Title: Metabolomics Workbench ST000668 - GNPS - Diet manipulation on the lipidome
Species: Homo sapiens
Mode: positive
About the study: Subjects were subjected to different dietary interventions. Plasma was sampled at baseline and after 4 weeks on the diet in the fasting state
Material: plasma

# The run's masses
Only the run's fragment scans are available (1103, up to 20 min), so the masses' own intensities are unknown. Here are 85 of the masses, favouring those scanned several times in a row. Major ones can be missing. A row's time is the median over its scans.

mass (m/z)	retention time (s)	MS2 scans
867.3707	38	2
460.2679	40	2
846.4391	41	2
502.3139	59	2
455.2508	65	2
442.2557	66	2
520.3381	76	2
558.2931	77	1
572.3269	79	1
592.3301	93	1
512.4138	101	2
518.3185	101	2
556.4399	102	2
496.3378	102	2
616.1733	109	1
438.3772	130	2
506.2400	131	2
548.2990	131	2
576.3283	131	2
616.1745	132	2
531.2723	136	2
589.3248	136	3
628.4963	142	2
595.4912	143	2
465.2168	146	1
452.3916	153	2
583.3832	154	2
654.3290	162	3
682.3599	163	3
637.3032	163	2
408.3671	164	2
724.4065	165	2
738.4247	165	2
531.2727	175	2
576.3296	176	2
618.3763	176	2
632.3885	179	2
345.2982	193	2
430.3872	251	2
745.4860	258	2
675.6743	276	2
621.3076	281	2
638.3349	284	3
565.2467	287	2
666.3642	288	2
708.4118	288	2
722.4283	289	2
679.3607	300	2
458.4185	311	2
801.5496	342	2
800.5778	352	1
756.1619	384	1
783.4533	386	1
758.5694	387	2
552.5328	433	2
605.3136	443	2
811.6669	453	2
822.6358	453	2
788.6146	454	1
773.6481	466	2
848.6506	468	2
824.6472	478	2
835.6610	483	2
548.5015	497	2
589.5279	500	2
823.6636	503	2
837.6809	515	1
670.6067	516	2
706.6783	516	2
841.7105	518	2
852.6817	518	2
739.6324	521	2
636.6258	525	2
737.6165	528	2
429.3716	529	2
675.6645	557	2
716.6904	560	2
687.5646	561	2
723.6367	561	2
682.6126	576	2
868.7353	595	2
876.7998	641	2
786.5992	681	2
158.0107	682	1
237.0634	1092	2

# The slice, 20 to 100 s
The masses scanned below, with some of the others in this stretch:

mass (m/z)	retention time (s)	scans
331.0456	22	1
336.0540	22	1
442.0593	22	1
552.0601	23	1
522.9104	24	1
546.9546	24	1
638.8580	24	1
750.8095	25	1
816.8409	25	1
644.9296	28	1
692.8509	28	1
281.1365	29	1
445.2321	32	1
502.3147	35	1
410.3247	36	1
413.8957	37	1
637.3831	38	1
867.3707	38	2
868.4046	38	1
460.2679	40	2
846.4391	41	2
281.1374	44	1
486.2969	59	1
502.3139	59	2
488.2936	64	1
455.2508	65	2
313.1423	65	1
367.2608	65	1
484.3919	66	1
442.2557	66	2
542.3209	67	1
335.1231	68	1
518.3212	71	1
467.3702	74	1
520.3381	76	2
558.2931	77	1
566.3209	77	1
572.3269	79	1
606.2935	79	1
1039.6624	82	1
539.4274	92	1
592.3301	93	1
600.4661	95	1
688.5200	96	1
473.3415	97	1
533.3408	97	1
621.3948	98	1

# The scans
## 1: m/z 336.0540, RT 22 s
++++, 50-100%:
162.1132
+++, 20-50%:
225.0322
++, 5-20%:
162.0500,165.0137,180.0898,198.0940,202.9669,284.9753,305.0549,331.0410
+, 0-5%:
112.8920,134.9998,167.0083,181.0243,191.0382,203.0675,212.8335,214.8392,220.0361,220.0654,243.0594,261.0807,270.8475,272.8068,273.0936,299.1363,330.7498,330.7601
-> Formula candidates: C8H16N3NaO8P+ 0.18. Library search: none.

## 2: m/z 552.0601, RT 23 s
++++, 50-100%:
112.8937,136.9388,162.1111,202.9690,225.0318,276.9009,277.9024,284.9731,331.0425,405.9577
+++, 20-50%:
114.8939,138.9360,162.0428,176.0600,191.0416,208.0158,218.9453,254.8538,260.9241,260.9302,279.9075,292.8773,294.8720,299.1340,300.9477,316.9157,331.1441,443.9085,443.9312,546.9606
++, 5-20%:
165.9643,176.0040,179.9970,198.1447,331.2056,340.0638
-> Reads as inorganic or metal-containing ion.

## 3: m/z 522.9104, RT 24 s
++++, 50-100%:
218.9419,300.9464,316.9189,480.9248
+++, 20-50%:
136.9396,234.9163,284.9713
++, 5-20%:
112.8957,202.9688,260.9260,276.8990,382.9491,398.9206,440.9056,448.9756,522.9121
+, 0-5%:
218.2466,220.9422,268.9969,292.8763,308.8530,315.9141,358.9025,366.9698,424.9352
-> Reads as inorganic or metal-containing ion.

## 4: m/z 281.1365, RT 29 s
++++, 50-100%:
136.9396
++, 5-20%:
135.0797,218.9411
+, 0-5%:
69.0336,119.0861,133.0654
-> Best ion formula, uncertain: C15H21O5+. A better scan would help confirm this. Much of the strong signal is not assigned to this ion.

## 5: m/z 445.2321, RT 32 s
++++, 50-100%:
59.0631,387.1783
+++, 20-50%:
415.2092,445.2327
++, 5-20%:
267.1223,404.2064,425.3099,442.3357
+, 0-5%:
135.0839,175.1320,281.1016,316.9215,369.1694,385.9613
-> Composition C24H33N2O6+; not identified further. Another ion of the same compound would help confirm this.
Peaks: 175.1320 C9H19O3+; 267.1223 C14H19O5+; 387.1783 C22H27O6+ (loss of C2H6N2); 404.2064 C22H30NO6+ (loss of C2H3N); 445.2327 C24H33N2O6+ precursor

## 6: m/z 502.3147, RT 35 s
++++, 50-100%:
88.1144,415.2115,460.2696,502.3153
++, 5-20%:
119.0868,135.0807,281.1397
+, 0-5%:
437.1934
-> Losses from the precursor: C3H6 to 460.2696. By mass alone: 135.0807 C9H11O+. No confident formula. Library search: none.

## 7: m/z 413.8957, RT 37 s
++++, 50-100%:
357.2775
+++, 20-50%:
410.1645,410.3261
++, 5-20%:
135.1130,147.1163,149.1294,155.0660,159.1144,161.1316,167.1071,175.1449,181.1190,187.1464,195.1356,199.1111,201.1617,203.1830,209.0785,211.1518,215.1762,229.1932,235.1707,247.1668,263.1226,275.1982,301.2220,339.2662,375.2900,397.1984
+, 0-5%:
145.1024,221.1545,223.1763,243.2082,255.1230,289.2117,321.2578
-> By mass alone: 161.1316 C12H17+, 147.1163 C11H15+. No confident formula. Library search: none.

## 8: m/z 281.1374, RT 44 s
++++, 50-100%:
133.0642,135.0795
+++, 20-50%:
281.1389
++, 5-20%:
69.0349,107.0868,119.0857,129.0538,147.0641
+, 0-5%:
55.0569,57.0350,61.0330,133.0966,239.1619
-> Composition C15H21O5+; not identified further.
Peaks: 119.0857 C9H11+; 129.0538 C6H9O3+; 133.0642 C9H9O+; 135.0795 C9H11O+; 147.0641 C6H11O4+; 281.1389 C15H21O5+ precursor

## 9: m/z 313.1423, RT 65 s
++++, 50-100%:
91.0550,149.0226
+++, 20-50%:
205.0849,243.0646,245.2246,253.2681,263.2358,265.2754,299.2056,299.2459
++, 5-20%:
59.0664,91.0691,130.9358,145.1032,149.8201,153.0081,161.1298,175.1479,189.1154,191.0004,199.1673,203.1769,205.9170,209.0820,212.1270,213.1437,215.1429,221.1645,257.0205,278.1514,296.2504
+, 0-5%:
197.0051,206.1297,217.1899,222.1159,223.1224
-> Tentatively Benzyl butyl phthalate, CCCCOC(=O)c1ccccc1C(=O)OCc1ccccc1 or a related isomer (C19H20O4, [M+H]+). Much of the strong signal is not assigned to this ion.

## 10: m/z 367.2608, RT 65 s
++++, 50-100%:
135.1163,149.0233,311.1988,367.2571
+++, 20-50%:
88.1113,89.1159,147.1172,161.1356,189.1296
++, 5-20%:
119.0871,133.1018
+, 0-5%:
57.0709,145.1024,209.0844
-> Losses from the precursor: C4H8 to 311.1988. By mass alone: 147.1172 C11H15+, 135.1163 C10H15+, 133.1018 C10H13+, 88.1113 C5H14N+. No confident formula. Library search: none.

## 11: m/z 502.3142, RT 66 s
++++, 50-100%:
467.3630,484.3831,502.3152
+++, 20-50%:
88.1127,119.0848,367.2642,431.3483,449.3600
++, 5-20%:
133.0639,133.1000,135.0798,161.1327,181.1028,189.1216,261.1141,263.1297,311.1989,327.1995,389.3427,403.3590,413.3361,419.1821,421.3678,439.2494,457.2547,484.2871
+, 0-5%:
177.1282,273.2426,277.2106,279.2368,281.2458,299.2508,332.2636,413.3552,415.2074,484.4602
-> By mass alone: 161.1327 C12H17+, 119.0848 C9H11+, 88.1127 C5H14N+. No confident formula. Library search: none.

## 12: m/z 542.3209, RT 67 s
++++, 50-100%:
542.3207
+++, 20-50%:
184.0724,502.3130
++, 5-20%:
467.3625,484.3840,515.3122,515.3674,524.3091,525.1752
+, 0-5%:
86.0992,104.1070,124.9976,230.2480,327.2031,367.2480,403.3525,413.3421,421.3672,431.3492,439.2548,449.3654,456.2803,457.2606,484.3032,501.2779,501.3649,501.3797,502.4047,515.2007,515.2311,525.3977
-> lysophosphatidylcholine; LPC 20:5; C28H48NO7P; [M+H]+.
Peaks: 104.1070 C5H14NO+; 184.0724 C5H15NO4P+; 230.2480 C14H32NO+; 515.3122 C27H48O7P+ (loss of HCN); 542.3207 C28H49NO7P+ precursor

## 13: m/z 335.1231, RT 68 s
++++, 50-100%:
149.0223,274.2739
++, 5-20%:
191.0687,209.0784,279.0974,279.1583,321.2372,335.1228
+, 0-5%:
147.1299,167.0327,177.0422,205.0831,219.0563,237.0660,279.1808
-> Elutes with scan 9, and together they fit one molecule, C19H20O4, as [M+H]+ there and [M+Na]+ here. Tentatively Benzyl butyl phthalate, CCCCOC(=O)c1ccccc1C(=O)OCc1ccccc1 or a related isomer (C19H20O4, [M+Na]+). Class: Benzene and substituted derivatives. Another ion of the same compound would help confirm this.
Peaks: 149.0223 C8H5O3+; 191.0687 C9H12NaO3+; 209.0784 C9H14NaO4+; 279.0974 C16H16NaO3+ (loss of C3H4O); 335.1228 C19H20NaO4+ precursor

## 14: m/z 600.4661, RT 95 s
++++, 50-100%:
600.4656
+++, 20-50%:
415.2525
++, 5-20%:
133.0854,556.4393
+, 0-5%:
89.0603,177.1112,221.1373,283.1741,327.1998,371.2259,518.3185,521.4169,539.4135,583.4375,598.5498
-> [M+NH4]+ of C30H62O10; probably Polidocanol, CCCCCCCCCCCCOCCOCCOCCOCCOCCOCCOCCOCCOCCO or a near isomer. Class: Organooxygen compounds.
Peaks: 89.0603 C4H9O2+; 133.0854 C6H13O3+; 177.1112 C8H17O4+; 221.1373 C10H21O5+; 327.1998 C14H31O8+; 371.2259 C16H35O9+; 415.2525 C18H39O10+; 539.4135 C28H59O9+ (loss of C2H7NO); 583.4375 C30H63O10+ (loss of NH3); 600.4656 C30H66NO10+ precursor

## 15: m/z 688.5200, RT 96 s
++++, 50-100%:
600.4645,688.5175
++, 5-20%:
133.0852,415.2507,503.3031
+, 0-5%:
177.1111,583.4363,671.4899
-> Best ion formula, uncertain: C34H74NO12+. A better scan would help confirm this.

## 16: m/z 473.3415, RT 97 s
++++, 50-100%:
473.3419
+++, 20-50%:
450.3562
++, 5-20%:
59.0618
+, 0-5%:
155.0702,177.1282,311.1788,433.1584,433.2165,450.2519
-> Likely formula C24H50O7 ([M+Na]+, ion C24H50NaO7+). Class: Organooxygen compounds. Another ion of the same compound would help confirm this.

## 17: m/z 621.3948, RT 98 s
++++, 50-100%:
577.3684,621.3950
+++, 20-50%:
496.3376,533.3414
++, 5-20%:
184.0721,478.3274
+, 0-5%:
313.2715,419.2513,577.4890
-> Comes out with scan 14, and the two masses fit one molecule, C30H62O10, as [M+NH4]+ there and [M+K]+ here. The ion is then C30H62KO10+.
Peaks: 533.3414 C26H54KO8+ (loss of C4H8O2); 577.3684 C28H58KO9+ (loss of C2H4O); 621.3950 C30H62KO10+ precursor

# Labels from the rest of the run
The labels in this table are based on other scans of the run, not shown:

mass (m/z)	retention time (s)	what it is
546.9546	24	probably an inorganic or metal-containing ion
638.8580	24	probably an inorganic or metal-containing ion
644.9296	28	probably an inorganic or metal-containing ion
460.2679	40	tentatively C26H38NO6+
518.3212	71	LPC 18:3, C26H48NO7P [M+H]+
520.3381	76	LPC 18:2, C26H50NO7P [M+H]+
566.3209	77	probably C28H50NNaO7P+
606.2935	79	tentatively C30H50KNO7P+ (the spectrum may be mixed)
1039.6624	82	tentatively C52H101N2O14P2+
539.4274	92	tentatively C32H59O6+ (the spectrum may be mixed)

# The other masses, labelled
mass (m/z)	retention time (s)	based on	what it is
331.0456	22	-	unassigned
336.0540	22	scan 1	unassigned
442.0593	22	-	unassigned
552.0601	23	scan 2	probably an inorganic or metal-containing ion
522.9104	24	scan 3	probably an inorganic or metal-containing ion
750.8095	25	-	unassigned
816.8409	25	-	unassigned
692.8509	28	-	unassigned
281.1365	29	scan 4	tentatively C15H21O5+ (the spectrum may be mixed)
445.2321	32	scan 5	probably C24H33N2O6+
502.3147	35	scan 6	unassigned
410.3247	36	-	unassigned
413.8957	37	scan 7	unassigned
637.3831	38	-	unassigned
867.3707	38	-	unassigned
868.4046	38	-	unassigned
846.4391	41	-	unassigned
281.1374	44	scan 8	C15H21O5+
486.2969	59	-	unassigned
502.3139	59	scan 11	unassigned
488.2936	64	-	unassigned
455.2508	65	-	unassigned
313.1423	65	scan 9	tentatively Benzyl butyl phthalate or an isomer, C19H20O4 [M+H]+ (the spectrum may be mixed), usually a lab contaminant
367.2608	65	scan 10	unassigned
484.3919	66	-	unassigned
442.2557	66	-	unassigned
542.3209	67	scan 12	LPC 20:5, C28H48NO7P [M+H]+
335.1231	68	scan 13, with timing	probably [M+Na]+ of the molecule that gives 313.1423 (tentatively Benzyl butyl phthalate or an isomer), usually a lab contaminant
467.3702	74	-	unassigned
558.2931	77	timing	probably [M+K]+ of the molecule that gives 520.3381 (LPC 18:2)
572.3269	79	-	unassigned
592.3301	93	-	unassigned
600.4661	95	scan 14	likely Polidocanol or an isomer, C30H62O10 [M+NH4]+, usually a lab contaminant
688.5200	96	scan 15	tentatively C34H74NO12+
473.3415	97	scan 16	probably C24H50O7 [M+Na]+
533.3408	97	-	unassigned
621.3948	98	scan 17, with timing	probably [M+K]+ of the molecule that gives 600.4661 (likely Polidocanol or an isomer), usually a lab contaminant

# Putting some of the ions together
- At 65 s, 2 masses probably come from one molecule, tentatively Benzyl butyl phthalate or an isomer (C19H20O4), usually a lab contaminant: 313.1423 [M+H]+ and 335.1231 [M+Na]+.
- At 76 s, 2 masses probably come from one molecule, LPC 18:2 (C26H50NO7P): 520.3381 [M+H]+ and 558.2931 [M+K]+.
- At 95 s, 2 masses probably come from one molecule, likely Polidocanol or an isomer (C30H62O10), usually a lab contaminant: 600.4661 [M+NH4]+ and 621.3948 [M+K]+.